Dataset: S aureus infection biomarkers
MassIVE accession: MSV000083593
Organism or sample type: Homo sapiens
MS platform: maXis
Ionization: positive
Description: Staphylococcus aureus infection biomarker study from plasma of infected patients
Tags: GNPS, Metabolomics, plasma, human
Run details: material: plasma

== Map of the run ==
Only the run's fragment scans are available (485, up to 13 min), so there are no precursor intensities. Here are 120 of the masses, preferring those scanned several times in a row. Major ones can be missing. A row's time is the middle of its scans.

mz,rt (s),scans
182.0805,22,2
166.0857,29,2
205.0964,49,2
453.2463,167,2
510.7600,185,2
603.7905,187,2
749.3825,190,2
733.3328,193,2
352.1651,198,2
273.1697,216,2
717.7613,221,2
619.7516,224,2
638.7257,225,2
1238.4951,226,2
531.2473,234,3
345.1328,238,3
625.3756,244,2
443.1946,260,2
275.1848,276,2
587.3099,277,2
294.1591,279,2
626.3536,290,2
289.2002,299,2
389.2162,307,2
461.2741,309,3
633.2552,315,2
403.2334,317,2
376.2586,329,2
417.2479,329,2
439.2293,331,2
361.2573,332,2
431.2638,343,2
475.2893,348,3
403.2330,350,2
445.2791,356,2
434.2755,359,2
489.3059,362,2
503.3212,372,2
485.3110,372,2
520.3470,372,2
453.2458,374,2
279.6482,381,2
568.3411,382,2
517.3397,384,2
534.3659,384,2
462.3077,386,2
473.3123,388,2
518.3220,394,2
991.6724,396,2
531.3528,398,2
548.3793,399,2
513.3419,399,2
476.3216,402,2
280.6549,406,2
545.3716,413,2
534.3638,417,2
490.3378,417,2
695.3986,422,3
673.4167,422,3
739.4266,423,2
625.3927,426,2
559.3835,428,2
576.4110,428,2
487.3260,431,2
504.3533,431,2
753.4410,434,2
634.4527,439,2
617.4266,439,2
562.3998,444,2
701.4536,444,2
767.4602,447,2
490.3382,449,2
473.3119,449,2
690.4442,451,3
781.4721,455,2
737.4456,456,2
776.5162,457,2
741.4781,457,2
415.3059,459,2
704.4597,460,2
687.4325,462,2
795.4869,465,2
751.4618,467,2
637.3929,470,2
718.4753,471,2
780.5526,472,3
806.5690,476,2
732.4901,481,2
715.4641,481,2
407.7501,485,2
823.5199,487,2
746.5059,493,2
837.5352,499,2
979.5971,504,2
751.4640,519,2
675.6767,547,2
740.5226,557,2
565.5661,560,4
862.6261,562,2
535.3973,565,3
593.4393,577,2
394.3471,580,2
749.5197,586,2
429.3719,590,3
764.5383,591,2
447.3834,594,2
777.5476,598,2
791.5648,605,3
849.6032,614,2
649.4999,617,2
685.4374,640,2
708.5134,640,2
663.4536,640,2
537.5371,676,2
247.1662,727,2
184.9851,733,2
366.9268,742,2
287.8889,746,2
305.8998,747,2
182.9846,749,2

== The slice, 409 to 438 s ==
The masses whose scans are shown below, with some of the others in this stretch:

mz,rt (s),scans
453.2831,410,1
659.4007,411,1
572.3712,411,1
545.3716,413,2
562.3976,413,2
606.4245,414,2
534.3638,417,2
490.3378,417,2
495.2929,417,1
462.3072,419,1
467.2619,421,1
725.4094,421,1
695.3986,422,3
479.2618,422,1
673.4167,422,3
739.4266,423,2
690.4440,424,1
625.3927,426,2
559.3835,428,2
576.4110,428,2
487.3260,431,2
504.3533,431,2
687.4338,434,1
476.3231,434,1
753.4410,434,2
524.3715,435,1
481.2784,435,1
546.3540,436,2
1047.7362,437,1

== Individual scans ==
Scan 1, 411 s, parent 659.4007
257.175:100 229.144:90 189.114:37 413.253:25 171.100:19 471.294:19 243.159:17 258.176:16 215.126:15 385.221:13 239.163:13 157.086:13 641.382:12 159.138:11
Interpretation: Small ions: 159.138 C9H19O2+.

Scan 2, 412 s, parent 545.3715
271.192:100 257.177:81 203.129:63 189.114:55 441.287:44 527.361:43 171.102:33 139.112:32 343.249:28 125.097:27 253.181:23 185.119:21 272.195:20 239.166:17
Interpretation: Ion formula probably C29H53O9+.

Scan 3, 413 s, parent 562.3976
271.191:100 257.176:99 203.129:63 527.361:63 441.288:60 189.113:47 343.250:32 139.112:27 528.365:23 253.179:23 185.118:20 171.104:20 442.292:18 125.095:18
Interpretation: Precursor loses H2O + NH3 to 527.361. Small ions: 139.112 C9H15O+.

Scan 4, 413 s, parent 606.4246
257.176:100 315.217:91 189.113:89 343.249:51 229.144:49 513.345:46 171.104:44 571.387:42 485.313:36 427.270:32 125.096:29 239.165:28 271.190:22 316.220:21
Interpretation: Ion formula probably C31H60NO10+. This scan alone may not settle the call. Confidence 0.83.
Peaks:
- 125.096 C8H13O+
- 171.104 C12H13N+•
- 189.113 C9H17O4+
- 229.144 C15H19NO+•
- 239.165 C14H23O3+
- 257.176 C17H23NO+•
- 271.190 C15H27O4+
- 315.217 C17H31O5+

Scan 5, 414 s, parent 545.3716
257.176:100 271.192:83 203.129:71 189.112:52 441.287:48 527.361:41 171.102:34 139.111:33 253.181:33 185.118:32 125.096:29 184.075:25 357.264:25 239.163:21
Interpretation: Ion formula probably C29H53O9+.

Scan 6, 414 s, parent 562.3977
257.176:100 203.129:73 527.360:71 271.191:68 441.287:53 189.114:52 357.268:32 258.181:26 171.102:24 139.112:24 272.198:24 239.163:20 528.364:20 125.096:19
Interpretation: Precursor loses H2O + NH3 to 527.360. Small ions: 139.112 C9H15O+.

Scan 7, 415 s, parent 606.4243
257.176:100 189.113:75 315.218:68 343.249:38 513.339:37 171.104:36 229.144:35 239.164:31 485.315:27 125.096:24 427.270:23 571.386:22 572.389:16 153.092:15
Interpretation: Ion formula probably C31H60NO10+. Confidence 0.86.
Peaks:
- 125.096 C8H13O+
- 171.104 C12H13N+•
- 189.113 C12H15NO+•
- 229.144 C12H21O4+
- 239.164 C14H23O3+
- 315.218 C20H29NO2+•
- 343.249 C19H35O5+
- 513.339 C28H49O8+
- 571.386 C31H55O9+ loss of H2O + NH3
- 572.389 C31H56O9+•

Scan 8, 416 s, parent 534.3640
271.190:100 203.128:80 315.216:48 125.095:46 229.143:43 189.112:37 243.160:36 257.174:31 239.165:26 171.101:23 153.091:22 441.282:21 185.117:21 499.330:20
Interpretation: C27H52NO9+; most likely C27H48O9 as [M+NH4]+. No structure assigned. Confidence 0.85.
Peaks:
- 125.095 C8H13O+
- 153.091 C9H13O2+
- 171.101 C9H15O3+
- 185.117 C10H17O3+
- 189.112 C9H17O4+
- 203.128 C10H19O4+
- 229.143 C12H21O4+
- 239.165 C14H23O3+
- 243.160 C13H23O4+
- 257.174 C14H25O4+
- 271.190 C15H27O4+
- 315.216 C17H31O5+
- 441.282 C24H41O7+

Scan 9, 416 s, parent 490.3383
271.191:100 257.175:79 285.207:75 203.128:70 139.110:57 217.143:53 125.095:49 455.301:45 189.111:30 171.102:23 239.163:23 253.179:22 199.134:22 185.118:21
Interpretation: The ion is C25H48NO8+. Confidence 0.99.
Peaks:
- 125.095 C8H13O+
- 139.110 C9H15O+
- 171.102 C9H15O3+
- 185.118 C13H15N+•
- 189.111 C9H17O4+
- 199.134 C14H17N+•
- 203.128 C10H19O4+
- 217.143 C11H21O4+
- 239.163 C14H23O3+
- 253.179 C15H25O3+
- 257.175 C14H25O4+
- 271.191 C15H27O4+
- 285.207 C16H29O4+
- 455.301 C25H43O7+ loss of H2O + NH3

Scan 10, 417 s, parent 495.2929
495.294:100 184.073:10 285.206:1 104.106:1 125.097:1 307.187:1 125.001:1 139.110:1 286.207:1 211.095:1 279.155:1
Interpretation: Small ions: 125.097 C8H13O+, 104.106 C5H14NO+.

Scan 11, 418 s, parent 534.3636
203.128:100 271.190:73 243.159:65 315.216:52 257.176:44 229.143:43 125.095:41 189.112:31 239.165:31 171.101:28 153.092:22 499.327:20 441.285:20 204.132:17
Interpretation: Ion formula probably C27H52NO9+. Confidence 0.85.
Peaks:
- 125.095 C8H13O+
- 171.101 C9H15O3+
- 189.112 C9H17O4+
- 203.128 C10H19O4+
- 229.143 C12H21O4+
- 239.165 C14H23O3+
- 243.159 C13H23O4+
- 271.190 C15H27O4+
- 315.216 C17H31O5+
- 441.285 C24H41O7+
- 499.327 C27H47O8+ loss of H2O + NH3

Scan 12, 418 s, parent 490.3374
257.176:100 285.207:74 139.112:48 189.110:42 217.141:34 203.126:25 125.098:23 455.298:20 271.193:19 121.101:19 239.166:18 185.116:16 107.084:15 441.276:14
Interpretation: The ion is C25H48NO8+. Confidence 0.99.
Peaks:
- 107.084 C8H11+
- 121.101 C9H13+
- 139.112 C9H15O+
- 185.116 C10H17O3+
- 189.110 C9H17O4+
- 203.126 C10H19O4+
- 217.141 C11H21O4+
- 239.166 C17H21N+•
- 455.298 C25H43O7+ loss of H2O + NH3

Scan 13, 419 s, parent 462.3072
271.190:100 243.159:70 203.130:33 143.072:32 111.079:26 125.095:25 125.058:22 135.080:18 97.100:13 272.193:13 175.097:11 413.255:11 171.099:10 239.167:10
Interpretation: Small ions: 135.080 C9H11O+, 97.100 C7H13+.

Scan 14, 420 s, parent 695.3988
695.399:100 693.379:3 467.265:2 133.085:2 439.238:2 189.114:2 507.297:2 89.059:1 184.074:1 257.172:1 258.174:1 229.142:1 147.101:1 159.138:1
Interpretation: Small ions: 159.138 C9H19O2+, 89.059 C4H9O2+. Commonly read as 89.059 (polyethylene glycol unit), though other structures fit.

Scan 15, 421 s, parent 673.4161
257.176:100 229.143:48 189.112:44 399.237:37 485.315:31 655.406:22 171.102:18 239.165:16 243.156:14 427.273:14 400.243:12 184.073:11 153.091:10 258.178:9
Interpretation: Ion formula probably C35H61O12+. Confidence 0.67.
Peaks:
- 153.091 C9H13O2+
- 171.102 C9H15O3+
- 189.112 C9H17O4+
- 229.143 C12H21O4+
- 243.156 C13H23O4+
- 399.237 C21H35O7+
- 400.243 C21H36O7+•
- 655.406 C35H59O11+ loss of H2O

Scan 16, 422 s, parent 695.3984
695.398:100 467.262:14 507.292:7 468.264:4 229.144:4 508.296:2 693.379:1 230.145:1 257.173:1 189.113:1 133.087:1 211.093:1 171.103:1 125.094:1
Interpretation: Ion formula probably C35H60NaO12+. Confidence 0.66.
Peaks:
- 211.093 C9H16NaO4+
- 229.144 C12H21O4+
- 695.398 C35H60NaO12+ precursor

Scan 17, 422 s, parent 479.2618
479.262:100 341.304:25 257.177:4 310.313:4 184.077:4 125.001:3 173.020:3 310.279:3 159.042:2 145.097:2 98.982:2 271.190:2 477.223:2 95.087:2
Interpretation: The ion is C24H40NaO8+. Another ion of the same compound would help confirm this.

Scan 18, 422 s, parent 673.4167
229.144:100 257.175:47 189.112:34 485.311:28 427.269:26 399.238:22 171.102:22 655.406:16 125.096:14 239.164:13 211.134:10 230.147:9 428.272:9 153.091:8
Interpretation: Ion formula probably C35H61O12+. Confidence 0.67.
Peaks:
- 125.096 C8H13O+
- 153.091 C9H13O2+
- 171.102 C9H15O3+
- 189.112 C9H17O4+
- 211.134 C12H19O3+
- 229.144 C12H21O4+
- 239.164 C14H23O3+
- 257.175 C14H25O4+
- 399.238 C21H35O7+
- 427.269 C23H39O7+
- 485.311 C26H45O8+
- 655.406 C35H59O11+ loss of H2O

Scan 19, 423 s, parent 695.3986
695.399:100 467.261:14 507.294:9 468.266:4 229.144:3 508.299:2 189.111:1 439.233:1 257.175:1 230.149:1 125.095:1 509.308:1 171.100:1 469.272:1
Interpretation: Ion formula probably C35H60NaO12+. Confidence 0.66.
Peaks:
- 125.095 C8H13O+
- 171.100 C9H15O3+
- 189.111 C9H17O4+
- 229.144 C12H21O4+
- 257.175 C14H25O4+
- 439.233 C23H35O8+
- 695.399 C35H60NaO12+ precursor

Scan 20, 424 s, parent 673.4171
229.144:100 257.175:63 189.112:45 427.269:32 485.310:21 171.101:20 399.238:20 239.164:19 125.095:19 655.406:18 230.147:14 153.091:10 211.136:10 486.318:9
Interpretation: Ion formula probably C35H61O12+. Confidence 0.67.
Peaks:
- 125.095 C8H13O+
- 153.091 C9H13O2+
- 171.101 C9H15O3+
- 189.112 C9H17O4+
- 229.144 C12H21O4+
- 239.164 C14H23O3+
- 257.175 C14H25O4+
- 399.238 C21H35O7+
- 427.269 C23H39O7+
- 485.310 C26H45O8+
- 655.406 C35H59O11+ loss of H2O

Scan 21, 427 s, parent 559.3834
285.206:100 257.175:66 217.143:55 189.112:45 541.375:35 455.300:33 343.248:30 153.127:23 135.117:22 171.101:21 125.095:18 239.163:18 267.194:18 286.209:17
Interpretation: Ion formula probably C30H55O9+. Confidence 0.65.
Peaks:
- 125.095 C8H13O+
- 135.117 C10H15+
- 153.127 C10H17O+
- 171.101 C9H15O3+
- 189.112 C9H17O4+
- 217.143 C11H21O4+
- 239.163 C14H23O3+
- 257.175 C14H25O4+
- 267.194 C16H27O3+
- 285.206 C16H29O4+
- 343.248 C19H35O5+
- 455.300 C25H43O7+
- 541.375 C30H53O8+ loss of H2O

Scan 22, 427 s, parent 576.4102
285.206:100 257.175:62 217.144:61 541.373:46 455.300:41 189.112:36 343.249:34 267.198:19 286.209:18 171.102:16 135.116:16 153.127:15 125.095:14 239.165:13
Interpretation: Ion formula probably C30H58NO9+. Confidence 0.69.
Peaks:
- 125.095 C8H13O+
- 135.116 C10H15+
- 153.127 C10H17O+
- 171.102 C12H13N+•
- 189.112 C9H17O4+
- 217.144 C11H21O4+
- 239.165 C14H23O3+
- 267.198 C19H25N+•
- 285.206 C16H29O4+
- 343.249 C19H35O5+
- 541.373 C30H53O8+ loss of H2O + NH3

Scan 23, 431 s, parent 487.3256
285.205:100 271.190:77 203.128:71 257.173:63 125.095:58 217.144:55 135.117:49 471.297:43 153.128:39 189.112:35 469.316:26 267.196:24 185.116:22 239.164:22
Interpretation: Ion formula probably C26H47O8+. Another ion of the same compound would help confirm this. Confidence 0.86.
Peaks:
- 125.095 C8H13O+
- 135.117 C10H15+
- 153.128 C10H17O+
- 185.116 C10H17O3+
- 189.112 C9H17O4+
- 203.128 C10H19O4+
- 217.144 C11H21O4+
- 239.164 C14H23O3+
- 257.173 C14H25O4+
- 267.196 C16H27O3+
- 271.190 C15H27O4+
- 285.205 C16H29O4+
- 469.316 C26H45O7+ loss of H2O
- 471.297 C25H43O8+ loss of CH4

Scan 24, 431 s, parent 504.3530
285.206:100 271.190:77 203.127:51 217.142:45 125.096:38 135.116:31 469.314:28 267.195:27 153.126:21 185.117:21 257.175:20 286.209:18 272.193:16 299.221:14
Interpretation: The ion is C26H50NO8+. This scan alone may not settle the call. Confidence 0.94.
Peaks:
- 125.096 C8H13O+
- 135.116 C10H15+
- 153.126 C10H17O+
- 185.117 C10H17O3+
- 203.127 C10H19O4+
- 217.142 C11H21O4+
- 267.195 C16H27O3+
- 271.190 C15H27O4+
- 285.206 C16H29O4+
- 299.221 C17H31O4+
- 469.314 C26H45O7+ loss of H2O + NH3

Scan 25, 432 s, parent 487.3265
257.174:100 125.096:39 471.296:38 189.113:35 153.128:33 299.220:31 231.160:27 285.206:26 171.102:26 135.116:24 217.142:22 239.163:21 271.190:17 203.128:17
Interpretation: The ion is C26H47O8+. Another ion of the same compound would help confirm this. Confidence 0.93.
Peaks:
- 125.096 C8H13O+
- 135.116 C10H15+
- 153.128 C10H17O+
- 203.128 C10H19O4+
- 217.142 C11H21O4+
- 239.163 C14H23O3+
- 257.174 C14H25O4+
- 271.190 C15H27O4+
- 285.206 C16H29O4+
- 299.220 C17H31O4+
- 471.296 C25H43O8+ loss of CH4

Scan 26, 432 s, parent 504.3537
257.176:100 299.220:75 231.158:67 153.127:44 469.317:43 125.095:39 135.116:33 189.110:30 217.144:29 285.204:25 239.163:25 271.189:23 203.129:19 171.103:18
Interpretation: The ion is C26H50NO8+. Confidence 0.96.
Peaks:
- 125.095 C8H13O+
- 135.116 C10H15+
- 153.127 C10H17O+
- 171.103 C12H13N+•
- 189.110 C9H17O4+
- 203.129 C13H17NO+•
- 217.144 C14H19NO+•
- 231.158 C12H23O4+
- 239.163 C14H23O3+
- 257.176 C17H23NO+•
- 271.189 C15H27O4+
- 285.204 C16H29O4+
- 299.220 C17H31O4+
- 469.317 C26H45O7+ loss of H2O + NH3

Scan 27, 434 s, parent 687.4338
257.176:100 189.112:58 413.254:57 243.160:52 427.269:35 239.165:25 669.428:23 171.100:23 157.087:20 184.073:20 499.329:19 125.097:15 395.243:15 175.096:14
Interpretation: No confident match or formula.

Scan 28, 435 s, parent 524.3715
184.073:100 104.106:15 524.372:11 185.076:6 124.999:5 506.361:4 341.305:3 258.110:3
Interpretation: Level 3: LPC 18:0 | C26H54NO7P | [M+H]+.
Peaks:
- 104.106 C5H14NO+
- 124.999 C2H6O4P+
- 184.073 C5H15NO4P+
- 524.372 C26H55NO7P+ precursor

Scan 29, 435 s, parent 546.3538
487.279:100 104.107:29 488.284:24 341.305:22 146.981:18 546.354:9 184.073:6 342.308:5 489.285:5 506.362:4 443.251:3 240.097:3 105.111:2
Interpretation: Appears at about the same time as scan 28, and the two masses fit one molecule, C26H54NO7P, as [M+H]+ there and [M+Na]+ here. C26H54NO7P, seen as [M+Na]+: LPC 18:0.
Peaks:
- 104.107 C5H14NO+
- 146.981 C2H5NaO4P+
- 341.305 C21H41O3+
- 487.279 C23H45NaO7P+ loss of C3H9N
- 546.354 C26H54NNaO7P+ precursor

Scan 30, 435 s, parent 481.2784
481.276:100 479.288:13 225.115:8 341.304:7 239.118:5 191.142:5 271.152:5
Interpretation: The ion is C24H42NaO8+. Another ion of the same compound would help confirm this.

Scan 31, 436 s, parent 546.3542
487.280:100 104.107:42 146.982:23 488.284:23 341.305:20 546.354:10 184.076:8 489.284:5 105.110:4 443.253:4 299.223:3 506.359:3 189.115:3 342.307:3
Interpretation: Appears at about the same time as scan 28, and the two masses fit one molecule, C26H54NO7P, as [M+H]+ there and [M+Na]+ here. C26H54NO7P, seen as [M+Na]+: LPC 18:0. The spectrum gives chain length, not branching or attachment site. Compound class: lysophosphatidylcholine.
Peaks:
- 104.107 C5H14NO+
- 146.982 C4H4O4P+
- 184.076 C12H10NO+
- 341.305 C21H41O3+
- 443.253 C21H41NaO6P+
- 487.280 C23H45NaO7P+ loss of C3H9N
- 546.354 C26H54NNaO7P+ precursor

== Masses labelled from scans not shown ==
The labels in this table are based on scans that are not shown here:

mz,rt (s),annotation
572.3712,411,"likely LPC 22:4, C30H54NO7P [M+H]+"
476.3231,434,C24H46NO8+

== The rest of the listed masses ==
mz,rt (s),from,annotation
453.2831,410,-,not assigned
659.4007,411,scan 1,not assigned
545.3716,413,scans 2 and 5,tentatively C29H53O9+
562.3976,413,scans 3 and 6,not assigned
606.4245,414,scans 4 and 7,tentatively C31H60NO10+
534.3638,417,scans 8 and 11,probably C27H48O9 [M+NH4]+
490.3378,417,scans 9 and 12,C25H48NO8+
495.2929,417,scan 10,not assigned
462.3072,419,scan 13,not assigned
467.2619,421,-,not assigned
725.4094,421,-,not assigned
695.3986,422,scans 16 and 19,tentatively C35H60NaO12+
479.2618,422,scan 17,probably C24H40NaO8+
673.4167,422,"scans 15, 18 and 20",tentatively C35H61O12+
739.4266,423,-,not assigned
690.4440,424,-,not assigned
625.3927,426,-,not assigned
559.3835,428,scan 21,tentatively C30H55O9+
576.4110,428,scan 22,tentatively C30H58NO9+
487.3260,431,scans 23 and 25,tentatively C26H47O8+
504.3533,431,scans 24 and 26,probably C26H50NO8+
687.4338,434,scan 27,not assigned
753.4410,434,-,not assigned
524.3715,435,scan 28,"LPC 18:0, C26H54NO7P [M+H]+"
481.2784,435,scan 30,probably C24H42NaO8+
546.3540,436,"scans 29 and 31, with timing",probably [M+Na]+ of the molecule that gives 524.3715 (LPC 18:0)
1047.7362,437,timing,probably [2M+H]+ of the molecule that gives 524.3715 (LPC 18:0)

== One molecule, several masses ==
- At 435 s, 3 masses probably come from one molecule, LPC 18:0 (C26H54NO7P): 524.3715 [M+H]+, 546.3540 [M+Na]+ and 1047.7362 [2M+H]+.